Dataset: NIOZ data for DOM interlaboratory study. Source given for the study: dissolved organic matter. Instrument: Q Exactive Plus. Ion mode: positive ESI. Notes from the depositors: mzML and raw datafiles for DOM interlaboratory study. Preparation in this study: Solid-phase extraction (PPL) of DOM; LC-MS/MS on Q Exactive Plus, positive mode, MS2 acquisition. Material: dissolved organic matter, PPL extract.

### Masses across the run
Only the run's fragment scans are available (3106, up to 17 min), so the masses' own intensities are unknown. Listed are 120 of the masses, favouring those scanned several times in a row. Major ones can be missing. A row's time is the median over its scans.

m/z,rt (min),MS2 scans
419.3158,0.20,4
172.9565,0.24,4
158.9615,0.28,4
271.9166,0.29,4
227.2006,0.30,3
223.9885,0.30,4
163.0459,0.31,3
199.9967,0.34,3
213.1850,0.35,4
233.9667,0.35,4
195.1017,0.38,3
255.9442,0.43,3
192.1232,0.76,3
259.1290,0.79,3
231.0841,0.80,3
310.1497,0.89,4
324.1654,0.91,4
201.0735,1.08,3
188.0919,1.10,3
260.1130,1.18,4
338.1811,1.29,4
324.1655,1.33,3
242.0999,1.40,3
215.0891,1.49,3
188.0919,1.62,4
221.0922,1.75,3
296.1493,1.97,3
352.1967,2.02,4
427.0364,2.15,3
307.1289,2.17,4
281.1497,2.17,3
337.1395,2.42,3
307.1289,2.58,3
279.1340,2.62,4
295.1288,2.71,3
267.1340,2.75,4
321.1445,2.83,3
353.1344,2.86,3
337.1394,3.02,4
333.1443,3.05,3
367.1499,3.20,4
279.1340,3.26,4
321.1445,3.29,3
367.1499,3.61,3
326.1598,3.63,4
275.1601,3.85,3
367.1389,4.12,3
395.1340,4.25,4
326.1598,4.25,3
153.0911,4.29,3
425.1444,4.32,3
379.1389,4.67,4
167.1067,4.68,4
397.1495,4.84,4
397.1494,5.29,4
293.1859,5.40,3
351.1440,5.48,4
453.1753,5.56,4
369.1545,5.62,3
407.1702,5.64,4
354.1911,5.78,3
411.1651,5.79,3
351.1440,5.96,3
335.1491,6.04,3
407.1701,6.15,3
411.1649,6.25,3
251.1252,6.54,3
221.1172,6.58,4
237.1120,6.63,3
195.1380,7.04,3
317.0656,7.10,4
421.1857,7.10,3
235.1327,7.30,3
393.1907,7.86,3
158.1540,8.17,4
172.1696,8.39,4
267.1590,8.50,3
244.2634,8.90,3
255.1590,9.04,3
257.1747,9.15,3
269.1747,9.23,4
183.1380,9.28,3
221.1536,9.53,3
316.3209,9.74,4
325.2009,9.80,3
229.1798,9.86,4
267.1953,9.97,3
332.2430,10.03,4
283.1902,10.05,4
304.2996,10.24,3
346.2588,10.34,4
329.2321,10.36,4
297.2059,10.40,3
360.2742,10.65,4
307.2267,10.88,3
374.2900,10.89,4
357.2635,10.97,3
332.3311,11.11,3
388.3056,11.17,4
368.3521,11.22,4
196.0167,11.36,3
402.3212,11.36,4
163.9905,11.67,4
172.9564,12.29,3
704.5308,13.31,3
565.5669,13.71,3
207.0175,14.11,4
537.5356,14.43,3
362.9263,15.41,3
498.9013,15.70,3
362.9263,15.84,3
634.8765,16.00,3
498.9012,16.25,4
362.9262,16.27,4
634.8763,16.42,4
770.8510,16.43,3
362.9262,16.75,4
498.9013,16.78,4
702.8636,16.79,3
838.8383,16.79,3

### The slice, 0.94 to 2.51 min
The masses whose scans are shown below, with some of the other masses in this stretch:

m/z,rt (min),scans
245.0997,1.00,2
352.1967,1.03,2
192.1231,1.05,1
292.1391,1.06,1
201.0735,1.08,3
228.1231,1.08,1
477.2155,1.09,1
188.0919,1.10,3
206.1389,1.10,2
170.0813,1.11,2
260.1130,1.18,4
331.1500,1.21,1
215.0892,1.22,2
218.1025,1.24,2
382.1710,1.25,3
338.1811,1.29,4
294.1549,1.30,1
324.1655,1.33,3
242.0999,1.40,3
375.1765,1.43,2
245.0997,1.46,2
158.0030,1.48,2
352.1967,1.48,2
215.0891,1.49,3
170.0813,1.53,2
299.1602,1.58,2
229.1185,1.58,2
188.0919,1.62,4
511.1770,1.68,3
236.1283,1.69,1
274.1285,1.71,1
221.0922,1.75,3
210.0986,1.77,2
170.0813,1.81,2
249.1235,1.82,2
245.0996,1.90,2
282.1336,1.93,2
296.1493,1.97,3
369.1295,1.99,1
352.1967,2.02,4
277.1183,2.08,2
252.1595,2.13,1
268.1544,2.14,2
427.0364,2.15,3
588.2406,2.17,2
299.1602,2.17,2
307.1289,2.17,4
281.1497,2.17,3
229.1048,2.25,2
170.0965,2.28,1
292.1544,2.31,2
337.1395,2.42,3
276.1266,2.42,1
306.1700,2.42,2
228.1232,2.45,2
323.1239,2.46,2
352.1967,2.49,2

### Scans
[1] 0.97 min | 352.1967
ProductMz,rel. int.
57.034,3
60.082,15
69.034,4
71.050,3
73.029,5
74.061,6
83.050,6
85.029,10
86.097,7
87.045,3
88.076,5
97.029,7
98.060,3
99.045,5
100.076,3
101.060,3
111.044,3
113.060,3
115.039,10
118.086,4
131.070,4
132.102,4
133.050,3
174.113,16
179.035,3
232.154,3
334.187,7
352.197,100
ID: Composition C15H30NO8+; not identified further. Confidence 1.00.
Assigned peaks:
- 352.197 precursor
- 334.187 C15H28NO7+ loss of H2O
- 232.154 C11H22NO4+ loss of C4H8O4
- 179.035 C9H7O4+
- 174.113 C8H16NO3+ loss of C7H14O5
- 133.050 C5H9O4+
- 132.102 C6H14NO2+
- 131.070 C6H11O3+
- 118.086 C5H12NO2+
- 115.039 C5H7O3+
- 113.060 C6H9O2+
- 111.044 C6H7O2+
- 101.060 C5H9O2+
- 100.076 C5H10NO+
- 99.045 C5H7O2+
- 98.060 C5H8NO+
- 97.029 C5H5O2+
- 88.076 C4H10NO+
- 87.045 C4H7O2+
- 86.097 C5H12N+
- 85.029 C4H5O2+
- 83.050 C5H7O+
- 74.061 C3H8NO+
- 73.029 C3H5O2+
- 71.050 C4H7O+
- 69.034 C4H5O+
- 60.082 C3H10N+
- 57.034 C3H5O+

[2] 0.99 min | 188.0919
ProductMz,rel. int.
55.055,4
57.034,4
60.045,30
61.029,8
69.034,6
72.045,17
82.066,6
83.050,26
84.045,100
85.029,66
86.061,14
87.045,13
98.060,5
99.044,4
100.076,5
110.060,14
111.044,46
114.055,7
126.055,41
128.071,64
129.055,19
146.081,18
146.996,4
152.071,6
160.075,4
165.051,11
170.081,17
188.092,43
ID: Composition C8H14NO4+; not identified further. Confidence 1.00. Class: Organooxygen compounds.
Assigned peaks:
- 188.092 precursor
- 170.081 C8H12NO3+ loss of H2O
- 152.071 C8H10NO2+ loss of 2 H2O
- 146.081 C6H12NO3+ loss of C2H2O
- 129.055 C6H9O3+ loss of C2H5NO
- 128.071 C6H10NO2+ loss of C2H4O2
- 126.055 C6H8NO2+ loss of C2H6O2
- 114.055 C5H8NO2+ loss of C3H6O2
- 111.044 C6H7O2+ loss of C2H7NO2
- 110.060 C6H8NO+ loss of C2H6O3
- 100.076 C5H10NO+ loss of C3H4O3
- 98.060 C5H8NO+ loss of C3H6O3
- 87.045 C4H7O2+ loss of C4H7NO2
- 86.061 C4H8NO+ loss of C4H6O3
- 85.029 C4H5O2+ loss of C4H9NO2
- 84.045 C4H6NO+ loss of C4H8O3
- 83.050 C5H7O+ loss of C3H7NO3
- 82.066 C5H8N+ loss of C3H6O4
- 72.045 C3H6NO+ loss of C5H8O3
- 69.034 C4H5O+ loss of C4H9NO3
- 61.029 C2H5O2+ loss of C6H9NO2
- 60.045 C2H6NO+ loss of C6H8O3

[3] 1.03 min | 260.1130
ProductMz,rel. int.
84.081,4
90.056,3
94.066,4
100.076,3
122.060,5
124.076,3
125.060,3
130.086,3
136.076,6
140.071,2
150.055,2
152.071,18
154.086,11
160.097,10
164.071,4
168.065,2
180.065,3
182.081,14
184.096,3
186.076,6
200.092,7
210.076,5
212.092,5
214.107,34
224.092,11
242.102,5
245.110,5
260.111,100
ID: Mass differences fit 2 H2O to 224.092, CH2O2 to 214.107, C2H4O2 to 200.092, C6H8O6 to 84.081. Low-mass fragments fit 160.097 C7H14NO3+, 154.086 C8H12NO2+, 152.071 C8H10NO2+, 140.071 C7H10NO2+, 136.076 C8H10NO+, 130.086 C6H12NO2+, 125.060 C7H9O2+, 124.076 C7H10NO+, 122.060 C7H8NO+, 100.076 C5H10NO+, 94.066 C6H8N+, 90.056 C3H8NO2+, 84.081 C5H10N+. Possible markers: 136.076 (tyrosine immonium).

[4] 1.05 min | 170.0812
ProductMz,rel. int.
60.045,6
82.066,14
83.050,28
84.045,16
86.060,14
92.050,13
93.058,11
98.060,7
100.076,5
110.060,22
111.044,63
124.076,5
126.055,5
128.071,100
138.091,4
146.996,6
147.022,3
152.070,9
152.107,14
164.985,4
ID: Composition C8H12NO3+; not identified further. Confidence 1.00.
Assigned peaks:
- 152.070 C8H10NO2+ loss of H2O
- 128.071 C6H10NO2+ loss of C2H2O
- 126.055 C6H8NO2+ loss of C2H4O
- 124.076 C7H10NO+ loss of CH2O2
- 111.044 C6H7O2+ loss of C2H5NO
- 110.060 C6H8NO+ loss of C2H4O2
- 100.076 C5H10NO+ loss of C3H2O2
- 98.060 C5H8NO+ loss of C3H4O2
- 93.058 C6H7N+•
- 92.050 C6H6N+ loss of C2H6O3
- 86.060 C4H8NO+ loss of C4H4O2
- 84.045 C4H6NO+ loss of C4H6O2
- 83.050 C5H7O+ loss of C3H5NO2
- 82.066 C5H8N+ loss of C3H4O3
- 60.045 C2H6NO+ loss of C6H6O2

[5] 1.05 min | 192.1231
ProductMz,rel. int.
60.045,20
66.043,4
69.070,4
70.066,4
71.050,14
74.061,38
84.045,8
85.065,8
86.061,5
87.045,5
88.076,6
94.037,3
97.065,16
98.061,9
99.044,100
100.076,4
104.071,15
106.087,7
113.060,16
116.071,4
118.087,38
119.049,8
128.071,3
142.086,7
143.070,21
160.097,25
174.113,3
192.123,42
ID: Composition C8H18NO4+; not identified further. Confidence 1.00.
Assigned peaks:
- 192.123 precursor
- 160.097 C7H14NO3+ loss of CH4O
- 143.070 C7H11O3+
- 142.086 C7H12NO2+
- 118.087 C5H12NO2+ loss of C3H6O2
- 113.060 C6H9O2+
- 106.087 C4H12NO2+ loss of C4H6O2
- 104.071 C4H10NO2+ loss of C4H8O2
- 100.076 C5H10NO+ loss of C3H8O3
- 99.044 C5H7O2+
- 98.061 C5H8NO+
- 97.065 C6H9O+
- 88.076 C4H10NO+ loss of C4H8O3
- 87.045 C4H7O2+ loss of C4H11NO2
- 86.061 C4H8NO+ loss of C4H10O3
- 85.065 C5H9O+ loss of C3H9NO3
- 84.045 C4H6NO+
- 74.061 C3H8NO+ loss of C5H10O3
- 71.050 C4H7O+ loss of C4H11NO3
- 60.045 C2H6NO+ loss of C6H12O3

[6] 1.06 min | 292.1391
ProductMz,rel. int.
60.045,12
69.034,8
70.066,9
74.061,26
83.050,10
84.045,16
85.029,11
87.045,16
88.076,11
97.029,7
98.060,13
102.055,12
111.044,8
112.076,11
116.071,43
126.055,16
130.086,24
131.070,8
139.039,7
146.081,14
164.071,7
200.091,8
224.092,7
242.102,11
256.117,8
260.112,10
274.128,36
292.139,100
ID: Composition C12H22NO7+; not identified further. Confidence 0.99.
Assigned peaks:
- 292.139 precursor
- 242.102 C11H16NO5+
- 224.092 C11H14NO4+
- 200.091 C9H14NO4+ loss of C3H8O3
- 164.071 C9H10NO2+
- 146.081 C6H12NO3+ loss of C6H10O4
- 139.039 C7H7O3+
- 131.070 C6H11O3+ loss of C6H11NO4
- 130.086 C6H12NO2+ loss of C6H10O5
- 126.055 C6H8NO2+ loss of C6H14O5
- 116.071 C5H10NO2+ loss of C7H12O5
- 112.076 C6H10NO+ loss of C6H12O6
- 111.044 C6H7O2+ loss of C6H15NO5
- 102.055 C4H8NO2+ loss of C8H14O5
- 98.060 C5H8NO+ loss of C7H14O6
- 97.029 C5H5O2+ loss of C7H17NO5
- 88.076 C4H10NO+
- 87.045 C4H7O2+
- 85.029 C4H5O2+
- 84.045 C4H6NO+
- 83.050 C5H7O+
- 74.061 C3H8NO+
- 70.066 C4H8N+
- 69.034 C4H5O+
- 60.045 C2H6NO+

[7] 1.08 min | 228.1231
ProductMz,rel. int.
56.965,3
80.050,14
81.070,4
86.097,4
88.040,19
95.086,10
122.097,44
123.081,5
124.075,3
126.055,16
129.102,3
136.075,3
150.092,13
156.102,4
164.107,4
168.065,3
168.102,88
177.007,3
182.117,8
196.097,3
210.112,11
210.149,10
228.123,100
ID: Likely formula C11H17NO4 ([M+H]+, ion C11H18NO4+). Confidence 0.70. Class: Carboxylic acids and derivatives.
Assigned peaks:
- 228.123 precursor
- 182.117 C10H16NO2+ loss of CH2O2
- 168.102 C9H14NO2+ loss of C2H4O2
- 164.107 C10H14NO+ loss of CH2O2 + H2O
- 156.102 C8H14NO2+ loss of C3H4O2
- 150.092 C9H12NO+ loss of C2H6O3
- 126.055 C6H8NO2+ loss of C5H10O2
- 123.081 C8H11O+ loss of C3H7NO3
- 122.097 C8H12N+ loss of C3H6O4
- 95.086 C7H11+ loss of C4H7NO4
- 88.040 C3H6NO2+ loss of C8H12O2
- 86.097 C5H12N+ loss of C6H6O4
- 81.070 C6H9+ loss of C5H9NO4
- 80.050 C5H6N+ loss of C6H12O4

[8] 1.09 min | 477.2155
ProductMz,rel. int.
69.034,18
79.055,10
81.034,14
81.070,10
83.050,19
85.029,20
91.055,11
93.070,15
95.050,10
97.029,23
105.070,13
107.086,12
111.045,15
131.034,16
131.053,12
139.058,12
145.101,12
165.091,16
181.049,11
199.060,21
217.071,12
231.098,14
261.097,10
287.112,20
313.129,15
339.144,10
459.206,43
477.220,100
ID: Mass differences fit H2O to 459.206. Low-mass fragments fit 131.034 C5H7O4+, 111.045 C6H7O2+, 107.086 C8H11+, 105.070 C8H9+, 97.029 C5H5O2+, 95.050 C6H7O+, 93.070 C7H9+, 91.055 C7H7+, 85.029 C4H5O2+, 83.050 C5H7O+, 81.070 C6H9+, 81.034 C5H5O+, 79.055 C6H7+. Possible markers: 91.055 (benzyl or tropylium).

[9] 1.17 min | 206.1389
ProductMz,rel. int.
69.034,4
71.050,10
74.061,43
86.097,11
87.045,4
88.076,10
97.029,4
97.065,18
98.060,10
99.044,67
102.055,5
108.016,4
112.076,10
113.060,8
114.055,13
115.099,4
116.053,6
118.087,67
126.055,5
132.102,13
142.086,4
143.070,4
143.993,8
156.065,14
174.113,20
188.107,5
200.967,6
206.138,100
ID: Composition C9H20NO4+; not identified further. Confidence 0.99.
Assigned peaks:
- 206.138 precursor
- 174.113 C8H16NO3+ loss of CH4O
- 143.070 C7H11O3+
- 142.086 C7H12NO2+
- 132.102 C6H14NO2+ loss of C3H6O2
- 126.055 C6H8NO2+
- 118.087 C5H12NO2+ loss of C4H8O2
- 113.060 C6H9O2+
- 112.076 C6H10NO+
- 102.055 C4H8NO2+ loss of C5H12O2
- 99.044 C5H7O2+
- 98.060 C5H8NO+
- 97.065 C6H9O+
- 97.029 C5H5O2+
- 88.076 C4H10NO+ loss of C5H10O3
- 87.045 C4H7O2+ loss of C5H13NO2
- 86.097 C5H12N+ loss of C4H8O4
- 74.061 C3H8NO+ loss of C6H12O3
- 71.050 C4H7O+ loss of C5H13NO3
- 69.034 C4H5O+

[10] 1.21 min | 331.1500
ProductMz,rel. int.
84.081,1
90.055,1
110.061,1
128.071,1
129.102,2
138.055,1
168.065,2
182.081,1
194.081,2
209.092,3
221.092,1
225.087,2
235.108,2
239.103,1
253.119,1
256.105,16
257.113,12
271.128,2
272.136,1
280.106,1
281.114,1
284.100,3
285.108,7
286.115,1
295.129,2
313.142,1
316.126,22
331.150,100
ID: Likely formula C14H22N2O7 ([M+H]+, ion C14H23N2O7+). Confidence 0.98. Class: Carboxylic acids and derivatives.
Assigned peaks:
- 331.150 precursor
- 295.129 C14H19N2O5+ loss of 2 H2O
- 285.108 C12H17N2O6+ loss of C2H6O
- 284.100 C12H16N2O6+•
- 281.114 C13H17N2O5+
- 257.113 C11H17N2O5+ loss of C3H6O2
- 256.105 C11H16N2O5+•
- 253.119 C12H17N2O4+ loss of C2H6O3
- 239.103 C11H15N2O4+ loss of C3H8O3
- 235.108 C12H15N2O3+
- 221.092 C11H13N2O3+
- 209.092 C10H13N2O3+ loss of C4H10O4
- 194.081 C10H12NO3+ loss of C4H11NO4
- 182.081 C9H12NO3+ loss of C5H11NO4
- 168.065 C8H10NO3+ loss of C6H13NO4
- 138.055 C7H8NO2+ loss of C7H15NO5
- 129.102 C6H13N2O+
- 128.071 C6H10NO2+
- 110.061 C6H8NO+
- 90.055 C3H8NO2+
- 84.081 C5H10N+

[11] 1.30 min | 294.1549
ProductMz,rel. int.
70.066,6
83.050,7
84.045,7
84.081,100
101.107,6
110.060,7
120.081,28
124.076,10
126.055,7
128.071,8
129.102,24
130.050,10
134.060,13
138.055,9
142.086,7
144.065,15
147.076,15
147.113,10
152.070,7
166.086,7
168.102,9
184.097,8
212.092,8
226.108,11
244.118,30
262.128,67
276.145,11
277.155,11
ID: Likely formula C12H23NO7 ([M+H]+, ion C12H24NO7+). Confidence 0.88.
Ranked candidates for C12H23NO7 [M+H]+:
- COC1OC(C)C(NC(=O)C(O)CCO)C(O)C1OC (10%)
- not listed (90%)
Assigned peaks:
- 276.145 C12H22NO6+ loss of H2O
- 262.128 C11H20NO6+ loss of CH4O
- 244.118 C11H18NO5+
- 226.108 C11H16NO4+
- 212.092 C10H14NO4+
- 184.097 C9H14NO3+
- 168.102 C9H14NO2+
- 166.086 C9H12NO2+
- 152.070 C8H10NO2+
- 144.065 C6H10NO3+ loss of C6H14O4
- 142.086 C7H12NO2+ loss of C5H12O5
- 138.055 C7H8NO2+
- 134.060 C8H8NO+
- 130.050 C5H8NO3+ loss of C7H16O4
- 128.071 C6H10NO2+ loss of C6H14O5
- 126.055 C6H8NO2+
- 124.076 C7H10NO+
- 120.081 C8H10N+
- 110.060 C6H8NO+
- 84.081 C5H10N+
- 84.045 C4H6NO+
- 83.050 C5H7O+
- 70.066 C4H8N+

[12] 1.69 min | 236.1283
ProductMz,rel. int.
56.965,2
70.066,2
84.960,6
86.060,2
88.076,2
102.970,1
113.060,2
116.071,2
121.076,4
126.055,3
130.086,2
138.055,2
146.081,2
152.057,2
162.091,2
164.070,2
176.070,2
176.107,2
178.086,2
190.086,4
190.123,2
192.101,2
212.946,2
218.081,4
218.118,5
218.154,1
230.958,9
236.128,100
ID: Tentative composition C13H18NO3+.

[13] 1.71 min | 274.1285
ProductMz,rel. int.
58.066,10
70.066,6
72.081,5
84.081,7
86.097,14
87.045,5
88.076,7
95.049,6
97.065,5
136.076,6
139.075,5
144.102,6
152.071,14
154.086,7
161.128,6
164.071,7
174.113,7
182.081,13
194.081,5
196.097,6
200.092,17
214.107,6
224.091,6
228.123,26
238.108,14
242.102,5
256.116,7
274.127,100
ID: Mass differences fit CH4O to 242.102, 2 H2O to 238.108, CH2O2 to 228.123, C2H4O2 to 214.107. Low-mass fragments fit 174.113 C8H16NO3+, 136.076 C8H10NO+, 97.065 C6H9O+, 95.049 C6H7O+, 88.076 C4H10NO+, 87.045 C4H7O2+, 86.097 C5H12N+, 84.081 C5H10N+, 72.081 C4H10N+, 70.066 C4H8N+. Possible markers: 136.076 (tyrosine immonium), 86.097 (leucine or isoleucine immonium), 84.081 (lysine or pipecolate immonium).

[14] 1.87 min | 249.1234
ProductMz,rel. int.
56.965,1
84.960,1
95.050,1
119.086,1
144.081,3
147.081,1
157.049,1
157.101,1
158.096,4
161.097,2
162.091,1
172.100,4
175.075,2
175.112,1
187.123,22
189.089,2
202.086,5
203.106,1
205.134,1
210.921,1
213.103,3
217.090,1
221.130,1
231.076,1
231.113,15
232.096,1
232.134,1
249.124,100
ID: Likely formula C13H16N2O3 ([M+H]+, ion C13H17N2O3+). Confidence 0.88.
Assigned peaks:
- 249.124 precursor
- 231.113 C13H15N2O2+ loss of H2O
- 221.130 C12H17N2O2+ loss of CO
- 213.103 C13H13N2O+ loss of 2 H2O
- 205.134 C12H17N2O+ loss of CO2
- 202.086 C12H12NO2+ loss of CH5NO
- 187.123 C12H15N2+ loss of CH2O3
- 175.112 C12H15O+ loss of CH2N2O2
- 175.075 C11H11O2+ loss of C2H6N2O
- 172.100 C11H12N2+•
- 161.097 C11H13O+ loss of C2H4N2O2
- 158.096 C11H12N+ loss of C2H5NO3
- 157.101 C12H13+ loss of CH4N2O3
- 147.081 C10H11O+ loss of C3H6N2O2
- 144.081 C10H10N+ loss of C3H7NO3
- 119.086 C9H11+ loss of C4H6N2O3
- 95.050 C6H7O+ loss of C7H10N2O2

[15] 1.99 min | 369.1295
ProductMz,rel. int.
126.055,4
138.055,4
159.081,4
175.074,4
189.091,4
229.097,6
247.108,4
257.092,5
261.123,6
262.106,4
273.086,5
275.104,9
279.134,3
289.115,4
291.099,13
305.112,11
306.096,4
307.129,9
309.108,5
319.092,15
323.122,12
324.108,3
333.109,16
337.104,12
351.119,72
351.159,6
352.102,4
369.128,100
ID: Likely formula C16H20N2O8 ([M+H]+, ion C16H21N2O8+). Confidence 0.83.
Assigned peaks:
- 369.128 precursor
- 351.119 C16H19N2O7+ loss of H2O
- 337.104 C15H17N2O7+ loss of CH4O
- 333.109 C16H17N2O6+ loss of 2 H2O
- 324.108 C15H18NO7+ loss of CH3NO
- 319.092 C15H15N2O6+
- 307.129 C15H19N2O5+ loss of CH2O3
- 291.099 C14H15N2O5+ loss of C2H6O3
- 279.134 C14H19N2O4+ loss of C2H2O4
- 275.104 C14H15N2O4+ loss of C2H6O4
- 257.092 C14H13N2O3+
- 247.108 C13H15N2O3+ loss of C3H6O5
- 189.091 C12H13O2+ loss of C4H8N2O6
- 159.081 C11H11O+
- 138.055 C7H8NO2+
- 126.055 C6H8NO2+

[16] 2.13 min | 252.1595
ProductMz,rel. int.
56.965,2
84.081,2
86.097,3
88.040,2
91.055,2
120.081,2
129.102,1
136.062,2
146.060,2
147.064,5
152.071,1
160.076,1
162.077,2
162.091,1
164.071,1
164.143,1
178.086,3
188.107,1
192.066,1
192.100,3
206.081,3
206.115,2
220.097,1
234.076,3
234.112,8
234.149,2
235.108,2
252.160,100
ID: Likely formula C14H21NO3 ([M+H]+, ion C14H22NO3+).

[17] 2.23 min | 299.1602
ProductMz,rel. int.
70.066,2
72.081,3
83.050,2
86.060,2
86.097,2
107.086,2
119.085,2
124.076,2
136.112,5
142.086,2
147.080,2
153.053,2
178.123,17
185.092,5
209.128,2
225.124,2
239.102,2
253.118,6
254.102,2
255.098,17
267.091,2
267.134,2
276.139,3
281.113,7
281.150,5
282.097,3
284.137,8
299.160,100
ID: Likely formula C14H22N2O5 ([M+H]+, ion C14H23N2O5+). Confidence 0.80.
Assigned peaks:
- 299.160 precursor
- 284.137 C13H20N2O5+•
- 281.150 C14H21N2O4+ loss of H2O
- 267.134 C13H19N2O4+ loss of CH4O
- 255.098 C11H15N2O5+ loss of C3H8
- 254.102 C12H16NO5+ loss of C2H7N
- 253.118 C12H17N2O4+ loss of C2H6O
- 225.124 C11H17N2O3+ loss of C3H6O2
- 209.128 C11H17N2O2+ loss of C3H6O3
- 185.092 C8H13N2O3+ loss of C6H10O2
- 178.123 C11H16NO+ loss of C3H7NO4
- 147.080 C10H11O+ loss of C4H12N2O4
- 142.086 C7H12NO2+ loss of C7H11NO3
- 136.112 C9H14N+ loss of C5H9NO5
- 124.076 C7H10NO+ loss of C7H13NO4
- 119.085 C9H11+ loss of C5H12N2O5
- 107.086 C8H11+ loss of C6H12N2O5
- 86.097 C5H12N+
- 86.060 C4H8NO+
- 83.050 C5H7O+
- 72.081 C4H10N+
- 70.066 C4H8N+

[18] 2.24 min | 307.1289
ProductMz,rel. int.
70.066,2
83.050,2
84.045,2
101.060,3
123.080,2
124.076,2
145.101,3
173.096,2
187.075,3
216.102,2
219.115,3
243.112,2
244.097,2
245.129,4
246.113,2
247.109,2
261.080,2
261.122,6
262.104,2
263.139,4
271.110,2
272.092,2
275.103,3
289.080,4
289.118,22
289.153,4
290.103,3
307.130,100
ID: Composition C15H19N2O5+; not identified further.

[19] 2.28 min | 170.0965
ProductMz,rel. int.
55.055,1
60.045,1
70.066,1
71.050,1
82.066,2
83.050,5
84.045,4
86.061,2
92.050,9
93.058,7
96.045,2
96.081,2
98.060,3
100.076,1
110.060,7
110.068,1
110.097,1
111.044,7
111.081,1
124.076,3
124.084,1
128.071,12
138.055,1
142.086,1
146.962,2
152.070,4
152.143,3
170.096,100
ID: Tentative composition C12H12N+.

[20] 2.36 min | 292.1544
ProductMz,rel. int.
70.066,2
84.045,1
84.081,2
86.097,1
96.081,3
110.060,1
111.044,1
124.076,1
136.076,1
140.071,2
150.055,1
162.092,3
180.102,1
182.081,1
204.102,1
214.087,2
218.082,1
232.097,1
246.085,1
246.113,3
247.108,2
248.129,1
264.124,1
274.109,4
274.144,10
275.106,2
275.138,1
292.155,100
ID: Likely formula C16H21NO4 ([M+H]+, ion C16H22NO4+). Confidence 0.78.
Assigned peaks:
- 292.155 precursor
- 274.144 C16H20NO3+ loss of H2O
- 264.124 C14H18NO4+ loss of C2H4
- 248.129 C14H18NO3+ loss of C2H4O
- 246.113 C14H16NO3+ loss of C2H6O
- 232.097 C13H14NO3+ loss of C3H8O
- 218.082 C12H12NO3+ loss of C4H10O
- 214.087 C13H12NO2+
- 204.102 C12H14NO2+ loss of C4H8O2
- 182.081 C9H12NO3+ loss of C7H10O
- 180.102 C10H14NO2+ loss of C6H8O2
- 162.092 C10H12NO+ loss of C6H10O3
- 150.055 C8H8NO2+ loss of C8H14O2
- 140.071 C7H10NO2+ loss of C9H12O2
- 136.076 C8H10NO+ loss of C8H12O3
- 124.076 C7H10NO+ loss of C9H12O3
- 111.044 C6H7O2+ loss of C10H15NO2
- 110.060 C6H8NO+ loss of C10H14O3
- 96.081 C6H10N+ loss of C10H12O4
- 86.097 C5H12N+
- 84.081 C5H10N+
- 84.045 C4H6NO+
- 70.066 C4H8N+

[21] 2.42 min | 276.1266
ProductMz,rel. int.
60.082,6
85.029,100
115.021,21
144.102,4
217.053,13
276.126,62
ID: Tentative composition C12H22NO4S+. Confidence 0.88.
Assigned peaks:
- 276.126 precursor
- 217.053 C9H13O4S+ loss of C3H9N
- 115.021 C5H7OS+ loss of C7H15NO3
- 85.029 C4H5O2+ loss of C8H17NO2S
- 60.082 C3H10N+

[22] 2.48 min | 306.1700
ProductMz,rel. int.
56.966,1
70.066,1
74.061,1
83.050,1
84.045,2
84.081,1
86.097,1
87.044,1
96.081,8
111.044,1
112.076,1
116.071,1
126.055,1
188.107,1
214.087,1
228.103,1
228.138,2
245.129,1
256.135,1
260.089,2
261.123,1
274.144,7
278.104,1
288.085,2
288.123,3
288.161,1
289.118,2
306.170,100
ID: Composition C17H24NO4+; not identified further. A better scan would help confirm this. Confidence 0.96.
Assigned peaks:
- 306.170 precursor
- 274.144 C16H20NO3+ loss of CH4O
- 228.138 C15H18NO+ loss of C2H6O3
- 228.103 C14H14NO2+
- 188.107 C12H14NO+ loss of C5H10O3
- 126.055 C6H8NO2+ loss of C11H16O2
- 116.071 C5H10NO2+ loss of C12H14O2
- 112.076 C6H10NO+ loss of C11H14O3
- 111.044 C6H7O2+ loss of C11H17NO2
- 96.081 C6H10N+
- 87.044 C4H7O2+
- 86.097 C5H12N+
- 84.081 C5H10N+
- 84.045 C4H6NO+
- 83.050 C5H7O+
- 74.061 C3H8NO+
- 70.066 C4H8N+

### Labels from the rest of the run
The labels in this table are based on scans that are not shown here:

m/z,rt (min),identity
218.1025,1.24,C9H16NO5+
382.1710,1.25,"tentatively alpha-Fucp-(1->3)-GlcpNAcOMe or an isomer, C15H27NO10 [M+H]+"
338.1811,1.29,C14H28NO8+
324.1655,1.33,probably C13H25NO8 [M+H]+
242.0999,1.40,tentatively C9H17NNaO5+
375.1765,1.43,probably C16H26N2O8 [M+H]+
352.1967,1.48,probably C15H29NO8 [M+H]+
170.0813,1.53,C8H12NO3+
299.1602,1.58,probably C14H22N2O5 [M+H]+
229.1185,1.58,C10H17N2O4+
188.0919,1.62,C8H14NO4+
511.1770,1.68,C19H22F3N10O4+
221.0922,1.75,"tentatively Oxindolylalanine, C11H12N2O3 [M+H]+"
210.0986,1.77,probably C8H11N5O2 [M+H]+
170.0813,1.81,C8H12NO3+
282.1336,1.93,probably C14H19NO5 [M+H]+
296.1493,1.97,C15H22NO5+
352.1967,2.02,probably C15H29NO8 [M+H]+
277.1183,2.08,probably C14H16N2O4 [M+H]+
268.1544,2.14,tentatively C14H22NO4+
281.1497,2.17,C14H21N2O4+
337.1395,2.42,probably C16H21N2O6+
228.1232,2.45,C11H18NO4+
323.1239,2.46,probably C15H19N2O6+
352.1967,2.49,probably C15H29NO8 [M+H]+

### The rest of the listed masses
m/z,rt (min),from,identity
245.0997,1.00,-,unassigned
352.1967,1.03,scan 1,C15H30NO8+
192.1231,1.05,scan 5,C8H18NO4+
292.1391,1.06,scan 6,C12H22NO7+
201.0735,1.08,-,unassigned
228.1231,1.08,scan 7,probably C11H17NO4 [M+H]+
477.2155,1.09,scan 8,unassigned
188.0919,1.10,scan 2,C8H14NO4+
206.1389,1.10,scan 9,C9H20NO4+
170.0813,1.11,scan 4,C8H12NO3+
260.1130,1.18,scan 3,unassigned
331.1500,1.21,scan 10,probably C14H22N2O7 [M+H]+
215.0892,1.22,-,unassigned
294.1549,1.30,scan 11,probably C12H23NO7 [M+H]+
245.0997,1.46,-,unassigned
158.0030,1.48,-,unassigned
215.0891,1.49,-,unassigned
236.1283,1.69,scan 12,tentatively C13H18NO3+
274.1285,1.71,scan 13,unassigned
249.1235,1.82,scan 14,probably C13H16N2O3 [M+H]+
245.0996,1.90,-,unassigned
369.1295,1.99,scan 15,probably C16H20N2O8 [M+H]+
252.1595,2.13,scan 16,probably C14H21NO3 [M+H]+
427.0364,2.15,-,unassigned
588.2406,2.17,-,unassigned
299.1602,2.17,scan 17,probably C14H22N2O5 [M+H]+
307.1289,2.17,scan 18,probably C15H19N2O5+
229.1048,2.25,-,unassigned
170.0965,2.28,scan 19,tentatively C12H12N+
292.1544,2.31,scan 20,probably C16H21NO4 [M+H]+
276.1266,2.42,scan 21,tentatively C12H22NO4S+
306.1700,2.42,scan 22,probably C17H24NO4+